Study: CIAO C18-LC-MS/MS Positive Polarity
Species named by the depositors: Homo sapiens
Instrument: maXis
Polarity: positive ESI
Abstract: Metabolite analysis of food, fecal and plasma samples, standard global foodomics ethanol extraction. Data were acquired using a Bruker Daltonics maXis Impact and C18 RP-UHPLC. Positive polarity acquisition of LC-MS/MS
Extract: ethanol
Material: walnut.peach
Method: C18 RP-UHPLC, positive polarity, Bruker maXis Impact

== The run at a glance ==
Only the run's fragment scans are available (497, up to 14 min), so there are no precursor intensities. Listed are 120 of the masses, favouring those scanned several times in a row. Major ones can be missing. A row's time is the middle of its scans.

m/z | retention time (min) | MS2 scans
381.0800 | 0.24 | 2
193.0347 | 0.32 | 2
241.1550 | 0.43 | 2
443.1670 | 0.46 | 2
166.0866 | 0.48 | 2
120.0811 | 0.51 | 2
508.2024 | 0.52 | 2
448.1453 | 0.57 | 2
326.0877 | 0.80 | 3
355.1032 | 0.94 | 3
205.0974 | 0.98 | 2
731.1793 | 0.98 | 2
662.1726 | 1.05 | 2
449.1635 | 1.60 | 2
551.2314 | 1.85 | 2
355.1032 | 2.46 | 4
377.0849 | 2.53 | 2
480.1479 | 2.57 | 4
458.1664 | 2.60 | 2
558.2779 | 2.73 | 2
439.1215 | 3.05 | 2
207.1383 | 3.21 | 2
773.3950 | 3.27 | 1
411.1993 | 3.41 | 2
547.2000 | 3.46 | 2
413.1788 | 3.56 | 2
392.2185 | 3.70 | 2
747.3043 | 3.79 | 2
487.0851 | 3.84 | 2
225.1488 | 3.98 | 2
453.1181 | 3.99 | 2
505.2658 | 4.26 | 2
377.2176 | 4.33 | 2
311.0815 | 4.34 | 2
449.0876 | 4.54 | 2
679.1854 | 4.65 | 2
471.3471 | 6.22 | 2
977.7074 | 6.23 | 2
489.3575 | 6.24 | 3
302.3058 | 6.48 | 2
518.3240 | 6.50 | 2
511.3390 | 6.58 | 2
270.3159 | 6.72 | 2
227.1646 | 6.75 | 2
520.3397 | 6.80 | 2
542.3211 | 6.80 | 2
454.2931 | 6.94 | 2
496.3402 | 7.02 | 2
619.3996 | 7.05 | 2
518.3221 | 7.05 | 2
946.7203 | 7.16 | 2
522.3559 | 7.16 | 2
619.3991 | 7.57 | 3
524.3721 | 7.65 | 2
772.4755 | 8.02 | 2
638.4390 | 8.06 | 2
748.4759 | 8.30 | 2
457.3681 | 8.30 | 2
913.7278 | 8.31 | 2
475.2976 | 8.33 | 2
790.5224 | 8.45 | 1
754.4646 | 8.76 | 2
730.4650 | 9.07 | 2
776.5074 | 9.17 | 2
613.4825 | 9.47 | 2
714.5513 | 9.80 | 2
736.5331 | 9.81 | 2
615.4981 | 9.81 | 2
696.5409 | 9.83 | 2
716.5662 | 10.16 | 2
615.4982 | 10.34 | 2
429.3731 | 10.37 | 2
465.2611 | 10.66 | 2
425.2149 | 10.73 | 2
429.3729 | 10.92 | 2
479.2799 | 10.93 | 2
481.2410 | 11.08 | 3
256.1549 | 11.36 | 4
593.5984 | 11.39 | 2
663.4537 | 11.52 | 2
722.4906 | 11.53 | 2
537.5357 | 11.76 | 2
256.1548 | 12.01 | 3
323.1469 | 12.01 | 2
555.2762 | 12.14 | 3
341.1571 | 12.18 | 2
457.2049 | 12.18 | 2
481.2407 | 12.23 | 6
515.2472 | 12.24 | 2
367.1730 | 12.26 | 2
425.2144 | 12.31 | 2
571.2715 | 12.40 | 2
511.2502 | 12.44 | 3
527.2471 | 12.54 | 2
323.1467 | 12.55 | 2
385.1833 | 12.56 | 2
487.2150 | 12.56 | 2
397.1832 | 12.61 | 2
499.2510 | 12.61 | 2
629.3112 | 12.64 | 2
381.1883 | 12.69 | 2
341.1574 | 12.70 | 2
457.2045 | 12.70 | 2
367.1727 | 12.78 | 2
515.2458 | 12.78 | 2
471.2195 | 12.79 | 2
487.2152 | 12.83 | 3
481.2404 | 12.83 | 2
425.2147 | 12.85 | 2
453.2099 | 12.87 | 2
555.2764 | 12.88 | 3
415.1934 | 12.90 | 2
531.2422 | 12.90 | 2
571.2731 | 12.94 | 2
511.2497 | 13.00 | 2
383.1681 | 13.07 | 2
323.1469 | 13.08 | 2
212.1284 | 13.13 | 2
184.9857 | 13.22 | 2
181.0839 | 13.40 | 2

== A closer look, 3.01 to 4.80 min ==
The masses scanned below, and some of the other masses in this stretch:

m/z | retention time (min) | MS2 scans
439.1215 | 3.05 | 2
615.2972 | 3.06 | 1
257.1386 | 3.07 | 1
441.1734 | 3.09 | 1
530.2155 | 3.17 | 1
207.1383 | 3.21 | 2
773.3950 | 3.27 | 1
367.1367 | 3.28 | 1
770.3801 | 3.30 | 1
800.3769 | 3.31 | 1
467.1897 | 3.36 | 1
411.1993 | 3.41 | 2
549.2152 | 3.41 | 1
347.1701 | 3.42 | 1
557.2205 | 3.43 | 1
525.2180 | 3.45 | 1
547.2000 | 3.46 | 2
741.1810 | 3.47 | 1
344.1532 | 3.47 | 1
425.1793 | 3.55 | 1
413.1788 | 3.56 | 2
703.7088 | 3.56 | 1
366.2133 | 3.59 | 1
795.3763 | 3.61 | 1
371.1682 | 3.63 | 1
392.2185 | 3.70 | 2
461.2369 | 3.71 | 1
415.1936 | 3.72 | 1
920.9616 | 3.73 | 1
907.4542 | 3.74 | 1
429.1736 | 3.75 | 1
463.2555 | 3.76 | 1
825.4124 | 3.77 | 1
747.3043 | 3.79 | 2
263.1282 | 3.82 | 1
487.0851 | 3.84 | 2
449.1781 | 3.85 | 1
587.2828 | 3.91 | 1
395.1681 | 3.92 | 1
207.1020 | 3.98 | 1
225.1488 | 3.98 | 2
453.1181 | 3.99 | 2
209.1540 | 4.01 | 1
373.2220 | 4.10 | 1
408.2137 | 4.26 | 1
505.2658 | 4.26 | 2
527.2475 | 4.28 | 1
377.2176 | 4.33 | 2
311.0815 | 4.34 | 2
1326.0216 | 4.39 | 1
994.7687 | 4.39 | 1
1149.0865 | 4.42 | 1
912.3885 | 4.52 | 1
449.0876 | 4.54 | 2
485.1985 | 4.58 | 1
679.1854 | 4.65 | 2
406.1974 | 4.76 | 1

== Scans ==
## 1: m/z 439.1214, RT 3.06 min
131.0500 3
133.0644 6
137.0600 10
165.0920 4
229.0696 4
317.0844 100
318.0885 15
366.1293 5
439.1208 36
Tentatively O=C(OC1OC(COC2OCC(O)C(O)C2O)C(O)C(O)C1O)c1ccccc1 or a related isomer (C18H24O11, [M+Na]+). Estimated probability 0.51.
Chance of each structure for C18H24O11 [M+Na]+: O=C(OC1OC(COC2OCC(O)C(O)C2O)C(O)C(O)C1O)c1ccccc1, p=0.31; Paeonicluside, O=Cc1ccccc1OC1OC(COC2OCC(O)C(O)C2O)C(O)C(O)C1O, p=0.05; O=C(OC1OC(COC2OCC(O)(CO)C2O)C(O)C(O)C1O)c1ccccc1 (in silico), p=0.04; not listed, p=0.60
Peak formulas, by exact mass: 133.0644 C9H9O+; 165.0920 C10H13O2+; 317.0844 C11H18NaO9+; 439.1208 C18H24NaO11+ precursor

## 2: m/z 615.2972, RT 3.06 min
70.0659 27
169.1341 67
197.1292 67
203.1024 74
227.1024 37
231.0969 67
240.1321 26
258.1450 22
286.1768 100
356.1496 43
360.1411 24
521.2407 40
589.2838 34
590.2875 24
Low-mass fragments fit 169.1341 C9H17N2O+, 70.0659 C4H8N+. Often a marker: 70.0659 (proline immonium); isomers are possible.

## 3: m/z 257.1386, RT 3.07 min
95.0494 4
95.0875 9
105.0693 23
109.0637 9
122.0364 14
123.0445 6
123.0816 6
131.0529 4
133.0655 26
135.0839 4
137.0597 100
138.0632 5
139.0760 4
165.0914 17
Likely formula C13H20O5 ([M+H]+, ion C13H21O5+). Estimated probability 0.96.
Chance of each structure for C13H20O5 [M+H]+: 2-[4-(3-Hydroxypropyl)-2-methoxyphenoxy]-1,3-propanediol, COc1cc(CCCO)ccc1OC(CO)CO, p=0.50; not listed, p=0.50
Peak formulas, by exact mass: 95.0494 C6H7O+; 105.0693 C8H9+; 122.0364 C7H6O2+•; 123.0816 C8H11O+; 133.0655 C9H9O+; 139.0760 C8H11O2+; 165.0914 C10H13O2+ (C3H8O3 lost)

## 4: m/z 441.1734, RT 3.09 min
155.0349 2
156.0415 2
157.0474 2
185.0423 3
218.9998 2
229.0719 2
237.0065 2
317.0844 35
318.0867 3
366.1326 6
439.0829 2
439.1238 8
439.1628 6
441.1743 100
Likely formula C19H30O10 ([M+Na]+, ion C19H30NaO10+). Estimated probability 0.90.
Chance of each structure for C19H30O10 [M+Na]+: OC1COC(OCC2OC(OC=C3CCC4CC3C4)C(O)C(O)C2O)C(O)C1O, p=0.19; not listed, p=0.81
Peak formulas, by exact mass: 155.0349 C7H7O4+; 157.0474 C5H10NaO4+; 185.0423 C6H10NaO5+; 229.0719 C10H13O6+; 317.0844 C11H18NaO9+; 441.1743 C19H30NaO10+ precursor

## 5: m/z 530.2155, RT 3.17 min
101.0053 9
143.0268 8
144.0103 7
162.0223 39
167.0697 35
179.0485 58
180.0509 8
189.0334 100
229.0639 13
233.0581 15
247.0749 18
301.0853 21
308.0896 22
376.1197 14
Likely formula C23H35N3O9S ([M+H]+, ion C23H36N3O9S+). Estimated probability 0.92.
Peak formulas, by exact mass: 101.0053 C4H5OS+; 143.0268 C5H7N2OS+; 162.0223 C5H8NO3S+; 167.0697 C7H9N3O2+•; 179.0485 C5H11N2O3S+; 301.0853 C12H17N2O5S+

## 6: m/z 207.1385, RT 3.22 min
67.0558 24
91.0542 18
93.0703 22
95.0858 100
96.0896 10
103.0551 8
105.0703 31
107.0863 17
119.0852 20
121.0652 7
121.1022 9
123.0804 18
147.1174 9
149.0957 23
Composition C13H19O2+; not identified further. Estimated probability 1.00.
Peak formulas, by exact mass: 91.0542 C7H7+; 93.0703 C7H9+; 95.0858 C7H11+; 103.0551 C8H7+; 105.0703 C8H9+; 107.0863 C8H11+; 119.0852 C9H11+ (C4H8O2 lost); 121.0652 C8H9O+ (C5H10O lost); 121.1022 C9H13+ (C4H6O2 lost); 123.0804 C8H11O+ (C5H8O lost); 147.1174 C11H15+ (C2H4O2 lost); 149.0957 C10H13O+ (C3H6O lost)

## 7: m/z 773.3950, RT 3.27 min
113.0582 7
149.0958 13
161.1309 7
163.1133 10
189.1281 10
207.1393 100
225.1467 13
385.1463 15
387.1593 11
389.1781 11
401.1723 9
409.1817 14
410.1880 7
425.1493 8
Composition C38H61O16+; not identified further. Estimated probability 0.98.
Chance of each structure for C19H30O8 [2M+H]+: CC1=C(C=CC(C)O)C(C)(C)CC(OC2OC(CO)C(O)C(O)C2O)C1=O (in silico), p=0.13; Apocynoside I, CC(O)C=CC1C(COC2OC(CO)C(O)C(O)C2O)=CC(=O)CC1(C)C, p=0.05; CC1=CC(=O)CC(C)(C)C1=CC(O)C(C)OC1OC(CO)C(O)C(O)C1O, p=0.04; CC1=C(C=CC(C)OC2OC(CO)C(O)C(O)C2O)C(C)(C)CC(O)C1=O, p=0.04; not listed, p=0.74
Peak formulas, by exact mass: 149.0958 C10H13O+; 189.1281 C13H17O+; 207.1393 C13H19O2+; 387.1593 C25H23O4+; 409.1817 C28H25O3+; 425.1493 C13H29O15+

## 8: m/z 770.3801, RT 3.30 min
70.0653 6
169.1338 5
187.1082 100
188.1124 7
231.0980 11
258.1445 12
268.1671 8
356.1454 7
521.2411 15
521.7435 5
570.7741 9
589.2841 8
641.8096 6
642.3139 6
Low-mass fragments fit 169.1338 C9H17N2O+, 70.0653 C4H8N+.

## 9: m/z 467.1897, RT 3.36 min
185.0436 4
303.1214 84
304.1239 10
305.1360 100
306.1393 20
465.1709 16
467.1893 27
Likely formula C21H32O10 ([M+Na]+, ion C21H32NaO10+). Estimated probability 0.91.
Peak formulas, by exact mass: 303.1214 C15H20NaO5+; 305.1360 C15H22NaO5+; 467.1893 C21H32NaO10+ precursor

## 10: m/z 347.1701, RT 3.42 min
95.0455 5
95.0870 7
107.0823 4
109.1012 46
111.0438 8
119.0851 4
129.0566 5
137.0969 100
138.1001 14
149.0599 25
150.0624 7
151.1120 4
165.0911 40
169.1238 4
Composition C16H27O8+; not identified further. Estimated probability 0.99.
Peak formulas, by exact mass: 109.1012 C8H13+; 111.0438 C6H7O2+; 119.0851 C9H11+; 137.0969 C9H13O+; 149.0599 C9H9O2+; 151.1120 C10H15O+; 165.0911 C10H13O2+

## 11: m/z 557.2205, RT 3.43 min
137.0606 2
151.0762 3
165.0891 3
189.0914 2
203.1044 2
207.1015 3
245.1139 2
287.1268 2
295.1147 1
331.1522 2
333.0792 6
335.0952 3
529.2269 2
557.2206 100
Neutral losses: CO to 529.2269. Low-mass fragments fit 151.0762 C9H11O2+.

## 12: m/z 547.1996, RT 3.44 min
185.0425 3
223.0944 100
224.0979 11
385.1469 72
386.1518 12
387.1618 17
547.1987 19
Likely formula C22H36O14 ([M+Na]+, ion C22H36NaO14+). Estimated probability 0.98.
Peak formulas, by exact mass: 223.0944 C10H16NaO4+; 385.1469 C16H26NaO9+; 387.1618 C16H28NaO9+

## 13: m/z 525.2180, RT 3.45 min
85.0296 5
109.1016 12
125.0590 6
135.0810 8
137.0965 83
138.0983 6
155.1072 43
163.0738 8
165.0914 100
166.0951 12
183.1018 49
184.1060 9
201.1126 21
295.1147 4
Elutes with scan 12, and the two masses fit one molecule, C22H36O14, as [M+Na]+ there and [M+H]+ here. So this ion is probably C22H37O14+.
Peak formulas, by exact mass: 85.0296 C4H5O2+; 109.1016 C8H13+; 135.0810 C9H11O+; 137.0965 C9H13O+; 155.1072 C9H15O2+; 165.0914 C10H13O2+; 183.1018 C10H15O3+; 201.1126 C10H17O4+

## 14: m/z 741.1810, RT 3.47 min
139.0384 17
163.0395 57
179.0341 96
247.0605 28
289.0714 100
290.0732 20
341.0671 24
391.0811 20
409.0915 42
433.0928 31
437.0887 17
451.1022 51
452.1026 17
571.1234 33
Likely cinchonain IIa, O=C1CC(c2ccc(O)c(O)c2)c2c(cc(O)c3c2OC(c2ccc(O)c(O)c2)C(O)C3c2c(O)cc(O)c3c2OC(c2ccc(O)c(O)c2)C(O)C3)O1 (C39H32O15, [M+H]+). Estimated probability 0.73.
Chance of each structure for C39H32O15 [M+H]+: cinchonain IIa, O=C1CC(c2ccc(O)c(O)c2)c2c(cc(O)c3c2OC(c2ccc(O)c(O)c2)C(O)C3c2c(O)cc(O)c3c2OC(c2ccc(O)c(O)c2)C(O)C3)O1, p=0.73; not listed, p=0.27
Peak formulas, by exact mass: 139.0384 C7H7O3+; 163.0395 C9H7O3+; 179.0341 C9H7O4+; 247.0605 C13H11O5+; 289.0714 C15H13O6+ from *c1c(O)cc(O)c2c1OC(c1ccc(O)c(O)c1)C(O)C2; 341.0671 C18H13O7+; 391.0811 C22H15O7+; 409.0915 C22H17O8+; 433.0928 C24H17O8+; 437.0887 C23H17O9+; 451.1022 C24H19O9+; 571.1234 C31H23O11+

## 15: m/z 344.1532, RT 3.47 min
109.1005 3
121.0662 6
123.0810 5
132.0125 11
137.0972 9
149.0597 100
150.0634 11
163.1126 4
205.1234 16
Tentative composition C16H26NO5S+. Estimated probability 0.59.
Peak formulas, by exact mass: 123.0810 C8H11O+; 132.0125 C4H6NO2S+; 137.0972 C9H13O+; 149.0597 C9H9O2+; 205.1234 C13H17O2+

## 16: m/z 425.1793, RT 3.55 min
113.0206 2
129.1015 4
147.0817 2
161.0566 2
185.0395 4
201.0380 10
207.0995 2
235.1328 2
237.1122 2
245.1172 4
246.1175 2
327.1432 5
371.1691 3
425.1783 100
Neutral losses: C6H12O6 to 245.1172.

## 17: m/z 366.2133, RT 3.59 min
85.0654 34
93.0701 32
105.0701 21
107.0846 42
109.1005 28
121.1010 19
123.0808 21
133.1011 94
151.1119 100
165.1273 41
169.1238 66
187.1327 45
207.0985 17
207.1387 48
Likely formula C16H28O8 ([M+NH4]+, ion C16H32NO8+). Estimated probability 0.71.
Chance of each structure for C16H28O8 [M+NH4]+: CC1=C(CO)C(C)(C)CC(O)C1OC1OC(CO)C(O)C(O)C1O, p=0.40; CC1=CC(OC2OC(CO)C(O)C(O)C2O)C(O)(C(C)C)C(O)C1, p=0.03; not listed, p=0.57
Peak formulas, by exact mass: 85.0654 C5H9O+; 93.0701 C7H9+; 105.0701 C8H9+; 109.1005 C8H13+; 121.1010 C9H13+; 123.0808 C8H11O+; 133.1011 C10H13+; 151.1119 C10H15O+; 165.1273 C11H17O+; 187.1327 C10H19O3+; 207.1387 C13H19O2+

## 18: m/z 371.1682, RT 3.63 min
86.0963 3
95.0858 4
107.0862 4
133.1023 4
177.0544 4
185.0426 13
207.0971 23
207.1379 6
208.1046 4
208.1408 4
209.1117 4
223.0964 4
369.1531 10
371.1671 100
Comes out with scan 17, and the two masses fit one molecule, C16H28O8, as [M+NH4]+ there and [M+Na]+ here. Without that clue: Low-mass fragments fit 107.0862 C8H11+, 95.0858 C7H11+, 86.0963 C5H12N+. Often a marker: 86.0963 (leucine or isoleucine immonium); isomers are possible.

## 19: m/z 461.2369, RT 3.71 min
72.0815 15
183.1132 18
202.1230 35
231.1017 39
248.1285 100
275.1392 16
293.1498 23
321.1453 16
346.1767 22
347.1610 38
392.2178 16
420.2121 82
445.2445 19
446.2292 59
Low-mass fragments fit 72.0815 C4H10N+.

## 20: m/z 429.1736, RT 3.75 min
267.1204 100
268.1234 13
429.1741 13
Likely formula C18H30O10 ([M+Na]+, ion C18H30NaO10+). Estimated probability 0.98.
Peak formulas, by exact mass: 267.1204 C12H20NaO5+; 429.1741 C18H30NaO10+ precursor

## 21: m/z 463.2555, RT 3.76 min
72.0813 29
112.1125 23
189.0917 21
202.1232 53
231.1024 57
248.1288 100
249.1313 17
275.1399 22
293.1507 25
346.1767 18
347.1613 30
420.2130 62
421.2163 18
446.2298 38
Composition C23H35N4O6+; not identified further. Estimated probability 0.97.
Peak formulas, by exact mass: 72.0813 C4H10N+; 112.1125 C7H14N+; 189.0917 C12H13O2+; 202.1232 C13H16NO+; 231.1024 C14H15O3+; 248.1288 C14H18NO3+; 275.1399 C15H19N2O3+; 293.1507 C15H21N2O4+; 346.1767 C18H24N3O4+; 347.1613 C18H23N2O5+; 420.2130 C21H30N3O6+ (C2H5N lost); 446.2298 C23H32N3O6+ (NH3 lost)

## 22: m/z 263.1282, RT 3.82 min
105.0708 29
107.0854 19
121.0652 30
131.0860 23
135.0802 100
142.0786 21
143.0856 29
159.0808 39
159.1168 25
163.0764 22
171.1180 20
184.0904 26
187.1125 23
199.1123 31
Likely formula C15H18O4 ([M+H]+, ion C15H19O4+). Estimated probability 0.74.
Peak formulas, by exact mass: 105.0708 C8H9+; 107.0854 C8H11+; 121.0652 C8H9O+; 131.0860 C10H11+; 135.0802 C9H11O+; 142.0786 C11H10+•; 143.0856 C11H11+; 159.0808 C11H11O+; 159.1168 C12H15+; 163.0764 C10H11O2+; 171.1180 C13H15+ (C2H4O4 lost); 187.1125 C13H15O+ (C2H4O3 lost); 199.1123 C14H15O+ (CH2O2 + H2O lost)

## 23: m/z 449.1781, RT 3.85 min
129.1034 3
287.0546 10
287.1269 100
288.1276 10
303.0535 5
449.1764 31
Likely formula C21H30O9 ([M+Na]+, ion C21H30NaO9+). Estimated probability 0.93.
Peak formulas, by exact mass: 287.0546 C13H12NaO6+; 287.1269 C15H20NaO4+; 449.1764 C21H30NaO9+ precursor

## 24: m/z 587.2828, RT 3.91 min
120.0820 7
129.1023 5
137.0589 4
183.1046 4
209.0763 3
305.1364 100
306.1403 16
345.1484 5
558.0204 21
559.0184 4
Tentative composition C30H44NaO10+. Estimated probability 0.85. Class: Organooxygen compounds.
Peak formulas, by exact mass: 305.1364 C15H22NaO5+

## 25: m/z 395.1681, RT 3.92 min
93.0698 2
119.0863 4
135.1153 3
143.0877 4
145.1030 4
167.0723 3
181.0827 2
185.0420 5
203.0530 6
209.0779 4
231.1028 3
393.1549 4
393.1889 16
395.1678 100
Low-mass fragments fit 119.0863 C9H11+, 93.0698 C7H9+.

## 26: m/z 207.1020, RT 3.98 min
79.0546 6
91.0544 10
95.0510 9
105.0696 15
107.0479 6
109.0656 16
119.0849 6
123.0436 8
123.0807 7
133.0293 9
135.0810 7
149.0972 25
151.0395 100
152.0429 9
Composition C12H15O3+; not identified further. Estimated probability 1.00.
Peak formulas, by exact mass: 79.0546 C6H7+; 91.0544 C7H7+; 105.0696 C8H9+; 109.0656 C7H9O+ (C5H6O2 lost); 119.0849 C9H11+ (C3H4O3 lost); 123.0807 C8H11O+ (C4H4O2 lost); 133.0293 C8H5O2+ (C4H10O lost); 135.0810 C9H11O+ (C3H4O2 lost); 149.0972 C10H13O+ (C2H2O2 lost); 151.0395 C8H7O3+ (C4H8 lost)

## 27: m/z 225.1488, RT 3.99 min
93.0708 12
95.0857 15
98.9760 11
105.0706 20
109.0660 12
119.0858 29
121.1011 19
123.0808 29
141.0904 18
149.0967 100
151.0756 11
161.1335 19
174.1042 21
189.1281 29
Likely formula C13H20O3 ([M+H]+, ion C13H21O3+). Estimated probability 0.96.
Peak formulas, by exact mass: 93.0708 C7H9+; 95.0857 C7H11+; 105.0706 C8H9+; 109.0660 C7H9O+; 119.0858 C9H11+; 121.1011 C9H13+; 123.0808 C8H11O+; 141.0904 C8H13O2+ (C5H8O lost); 149.0967 C10H13O+ (C3H8O2 lost); 151.0756 C9H11O2+ (C4H10O lost); 161.1335 C12H17+ (CH2O2 + H2O lost); 174.1042 C12H14O+•; 189.1281 C13H17O+ (2 H2O lost)

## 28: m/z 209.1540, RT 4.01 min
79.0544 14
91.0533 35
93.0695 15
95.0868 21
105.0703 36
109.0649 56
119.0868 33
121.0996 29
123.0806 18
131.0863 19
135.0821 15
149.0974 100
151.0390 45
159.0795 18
Composition C13H21O2+; not identified further. Estimated probability 1.00.
Peak formulas, by exact mass: 79.0544 C6H7+; 93.0695 C7H9+; 95.0868 C7H11+; 105.0703 C8H9+; 109.0649 C7H9O+; 119.0868 C9H11+ (C4H10O2 lost); 123.0806 C8H11O+ (C5H10O lost); 131.0863 C10H11+; 149.0974 C10H13O+ (C3H8O lost)

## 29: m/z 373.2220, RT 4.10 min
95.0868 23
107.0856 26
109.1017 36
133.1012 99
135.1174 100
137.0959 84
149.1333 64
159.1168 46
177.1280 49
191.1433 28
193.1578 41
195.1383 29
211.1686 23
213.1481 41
Likely formula C19H32O7 ([M+H]+, ion C19H33O7+). A better scan would help confirm this. Estimated probability 0.86.
Peak formulas, by exact mass: 107.0856 C8H11+; 109.1017 C8H13+; 133.1012 C10H13+; 135.1174 C10H15+; 137.0959 C9H13O+; 149.1333 C11H17+; 159.1168 C12H15+; 177.1280 C12H17O+; 191.1433 C13H19O+; 195.1383 C12H19O2+; 213.1481 C12H21O3+

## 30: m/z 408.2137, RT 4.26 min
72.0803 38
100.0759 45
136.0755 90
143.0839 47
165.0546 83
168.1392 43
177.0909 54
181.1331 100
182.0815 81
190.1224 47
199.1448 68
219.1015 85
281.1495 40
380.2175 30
Likely formula C20H29N3O6 ([M+H]+, ion C20H30N3O6+). Estimated probability 0.84.
Chance of each structure for C20H29N3O6 [M+H]+: CC(C)C(NC=O)C(=O)NC(C(=O)NC(Cc1ccc(O)cc1)C(=O)O)C(C)C (in silico), p=0.16; not listed, p=0.84
Peak formulas, by exact mass: 72.0803 C4H10N+; 100.0759 C5H10NO+; 136.0755 C8H10NO+; 165.0546 C9H9O3+; 168.1392 C10H18NO+; 177.0909 C11H13O2+; 181.1331 C10H17N2O+; 182.0815 C9H12NO3+; 190.1224 C12H16NO+; 199.1448 C10H19N2O2+; 219.1015 C13H15O3+; 281.1495 C14H21N2O4+; 380.2175 C19H30N3O5+ (CO lost)

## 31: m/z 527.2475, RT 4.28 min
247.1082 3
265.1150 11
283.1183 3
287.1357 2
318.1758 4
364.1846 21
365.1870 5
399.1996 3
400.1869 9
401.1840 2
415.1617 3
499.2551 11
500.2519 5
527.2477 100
Tentative composition C25H36N4NaO7+. Estimated probability 0.52.
Peak formulas, by exact mass: 247.1082 C13H15N2O3+; 265.1150 C8H17N4O6+; 287.1357 C11H19N4O5+; 364.1846 C16H27N3NaO5+; 399.1996 C19H28N4NaO4+; 499.2551 C24H36N4NaO6+ (CO lost); 527.2477 C25H36N4NaO7+ precursor

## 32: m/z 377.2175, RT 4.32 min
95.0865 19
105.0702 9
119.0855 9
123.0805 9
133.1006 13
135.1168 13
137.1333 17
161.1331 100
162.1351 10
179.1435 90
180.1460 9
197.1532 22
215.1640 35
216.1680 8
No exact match. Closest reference: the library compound, CC(O)CCC1C(COC2OC(CO)C(O)C(O)C2O)CC(O)CC1(C)C ([M+H]+ 393.2483), shifted by -16.0313 (-CH4). That gives C18H32O8 ([M+H]+). The link is tentative.
Peak formulas, by exact mass: 95.0865 C7H11+; 105.0702 C8H9+; 119.0855 C9H11+; 123.0805 C8H11O+; 133.1006 C10H13+; 135.1168 C10H15+; 137.1333 C10H17+; 161.1331 C12H17+; 179.1435 C12H19O+; 197.1532 C12H21O2+; 215.1640 C12H23O3+

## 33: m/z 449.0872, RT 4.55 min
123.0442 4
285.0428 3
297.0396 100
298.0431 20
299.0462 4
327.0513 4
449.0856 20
Likely Mururin A, O=c1cc2oc3cc4c(c5oc(O)cc(c2cc1O)c35)CC(O)C(c1ccc(O)c(O)c1)O4 (C24H16O9, [M+H]+). Estimated probability 0.78. Class: Flavonoids.
Chance of each structure for C24H16O9 [M+H]+: Mururin A, O=c1cc2oc3cc4c(c5oc(O)cc(c2cc1O)c35)CC(O)C(c1ccc(O)c(O)c1)O4, p=0.78; not listed, p=0.22
Peak formulas, by exact mass: 297.0396 C16H9O6+; 327.0513 C17H11O7+; 449.0856 C24H17O9+ precursor

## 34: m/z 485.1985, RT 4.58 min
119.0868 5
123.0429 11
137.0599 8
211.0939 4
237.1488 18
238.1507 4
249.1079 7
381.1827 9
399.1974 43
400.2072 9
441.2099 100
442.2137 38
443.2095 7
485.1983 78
Neutral losses: CO2 to 441.2099, C3H2O3 to 399.1974.

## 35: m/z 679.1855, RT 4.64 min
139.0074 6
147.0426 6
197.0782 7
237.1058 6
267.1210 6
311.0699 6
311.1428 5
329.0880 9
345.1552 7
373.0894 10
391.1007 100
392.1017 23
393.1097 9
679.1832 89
Likely formula C29H36O17 ([M+Na]+, ion C29H36NaO17+). Estimated probability 0.96. Class: Carboxylic acids and derivatives.
Chance of each structure for C29H36O17 [M+Na]+: CC(=O)OCC1OC(OC2(COC(C)=O)OC(COC(=O)C=Cc3ccc(O)cc3)C(O)C2O)C(O)C(OC(C)=O)C1OC(C)=O, p=0.14; CC(=O)OCC1OC(CO)(OC2OC(COC(C)=O)C(OC(C)=O)C(OC(C)=O)C2O)C(OC(=O)C=Cc2ccc(O)cc2)C1O, p=0.07; CC(=O)OCC1OC(OC2(COC(C)=O)OC(CO)C(O)C2OC(=O)C=Cc2ccc(O)cc2)C(OC(C)=O)C(OC(C)=O)C1O, p=0.06; CC(=O)OCC1OC(OC2(CO)OC(COC(=O)C=Cc3ccc(O)cc3)C(OC(C)=O)C2O)C(O)C(OC(C)=O)C1OC(C)=O, p=0.05; CC(=O)OCC1OC(OC2(COC(C)=O)OC(CO)C(O)C2OC(=O)C=Cc2ccc(O)cc2)C(OC(C)=O)C(O)C1OC(C)=O (in silico), p=0.03; not listed, p=0.65
Peak formulas, by exact mass: 147.0426 C7H8NaO2+; 197.0782 C8H14NaO4+; 267.1210 C12H20NaO5+; 329.0880 C14H17O9+; 345.1552 C16H25O8+; 373.0894 C17H18NaO8+; 391.1007 C17H20NaO9+; 679.1832 C29H36NaO17+ precursor

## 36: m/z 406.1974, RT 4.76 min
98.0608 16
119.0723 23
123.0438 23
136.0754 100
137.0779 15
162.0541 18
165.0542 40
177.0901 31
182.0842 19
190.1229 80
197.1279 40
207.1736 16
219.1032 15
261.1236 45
Tentative composition C20H28N3O6+. Estimated probability 0.54.
Peak formulas, by exact mass: 98.0608 C5H8NO+; 119.0723 C8H9N+•; 136.0754 C8H10NO+; 165.0542 C9H9O3+; 177.0901 C9H11N3O+•; 182.0842 C12H10N2+•; 190.1229 C12H16NO+; 207.1736 C12H21N3+•; 261.1236 C14H17N2O3+

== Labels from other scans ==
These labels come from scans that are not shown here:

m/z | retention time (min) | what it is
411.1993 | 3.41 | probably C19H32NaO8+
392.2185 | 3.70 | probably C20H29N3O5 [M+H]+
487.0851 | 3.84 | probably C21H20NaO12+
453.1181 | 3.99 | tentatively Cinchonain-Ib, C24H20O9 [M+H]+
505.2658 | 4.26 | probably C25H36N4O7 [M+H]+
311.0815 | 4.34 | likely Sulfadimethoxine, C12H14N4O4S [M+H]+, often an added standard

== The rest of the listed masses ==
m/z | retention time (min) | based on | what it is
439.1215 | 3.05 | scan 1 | tentatively O=C(OC1OC(COC2OCC(O)C(O)C2O)C(O)C(O)C1O)c1ccccc1 or an isomer, C18H24O11 [M+Na]+
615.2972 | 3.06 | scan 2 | unassigned
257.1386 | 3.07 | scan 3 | probably C13H20O5 [M+H]+
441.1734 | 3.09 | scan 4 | probably C19H30O10 [M+Na]+
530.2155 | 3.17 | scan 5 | probably C23H35N3O9S [M+H]+
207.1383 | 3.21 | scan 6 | C13H19O2+
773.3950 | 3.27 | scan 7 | C38H61O16+
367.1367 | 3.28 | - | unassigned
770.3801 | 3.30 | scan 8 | unassigned
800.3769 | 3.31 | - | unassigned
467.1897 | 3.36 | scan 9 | probably C21H32O10 [M+Na]+
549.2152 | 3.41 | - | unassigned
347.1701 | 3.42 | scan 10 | C16H27O8+
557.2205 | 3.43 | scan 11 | unassigned
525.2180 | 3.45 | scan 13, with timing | probably [M+H]+ of the molecule that gives 547.2000 (C22H36O14)
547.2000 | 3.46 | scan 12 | probably C22H36O14 [M+Na]+
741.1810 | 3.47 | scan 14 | likely cinchonain IIa, C39H32O15 [M+H]+
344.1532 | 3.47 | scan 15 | tentatively C16H26NO5S+
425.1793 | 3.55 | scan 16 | unassigned
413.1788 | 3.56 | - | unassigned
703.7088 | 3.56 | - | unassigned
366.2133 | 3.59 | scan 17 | probably C16H28O8 [M+NH4]+
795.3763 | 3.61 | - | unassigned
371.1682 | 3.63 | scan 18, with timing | probably [M+Na]+ of the molecule that gives 366.2133 (C16H28O8)
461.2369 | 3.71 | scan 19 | unassigned
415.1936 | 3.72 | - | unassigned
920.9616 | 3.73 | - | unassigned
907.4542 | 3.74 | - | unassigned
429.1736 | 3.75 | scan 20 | probably C18H30O10 [M+Na]+
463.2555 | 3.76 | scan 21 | C23H35N4O6+
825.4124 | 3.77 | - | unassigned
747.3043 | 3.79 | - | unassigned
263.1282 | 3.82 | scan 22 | probably C15H18O4 [M+H]+
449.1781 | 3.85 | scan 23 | probably C21H30O9 [M+Na]+
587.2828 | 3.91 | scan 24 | tentatively C30H44NaO10+
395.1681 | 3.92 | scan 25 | unassigned
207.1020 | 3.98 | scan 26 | C12H15O3+
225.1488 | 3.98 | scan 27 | probably C13H20O3 [M+H]+
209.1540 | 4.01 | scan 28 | C13H21O2+
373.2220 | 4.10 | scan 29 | probably C19H32O7 [M+H]+
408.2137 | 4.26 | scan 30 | probably C20H29N3O6 [M+H]+
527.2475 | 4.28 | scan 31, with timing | probably [M+Na]+ of the molecule that gives 505.2658 (C25H36N4O7)
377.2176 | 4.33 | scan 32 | probably C18H32O8 [M+H]+
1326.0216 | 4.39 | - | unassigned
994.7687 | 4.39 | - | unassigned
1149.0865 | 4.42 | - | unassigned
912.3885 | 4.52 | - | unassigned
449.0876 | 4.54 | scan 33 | likely Mururin A, C24H16O9 [M+H]+
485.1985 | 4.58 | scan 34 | unassigned
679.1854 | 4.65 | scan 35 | probably C29H36O17 [M+Na]+
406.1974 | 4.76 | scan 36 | tentatively C20H28N3O6+

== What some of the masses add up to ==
- At 3.46 min, 2 masses probably come from one molecule, C22H36O14: 547.2000 [M+Na]+ and 525.2180 [M+H]+.
- At 3.59 min, 2 masses probably come from one molecule, C16H28O8: 366.2133 [M+NH4]+ and 371.1682 [M+Na]+.
- At 4.26 min, 2 masses probably come from one molecule, C25H36N4O7: 505.2658 [M+H]+ and 527.2475 [M+Na]+.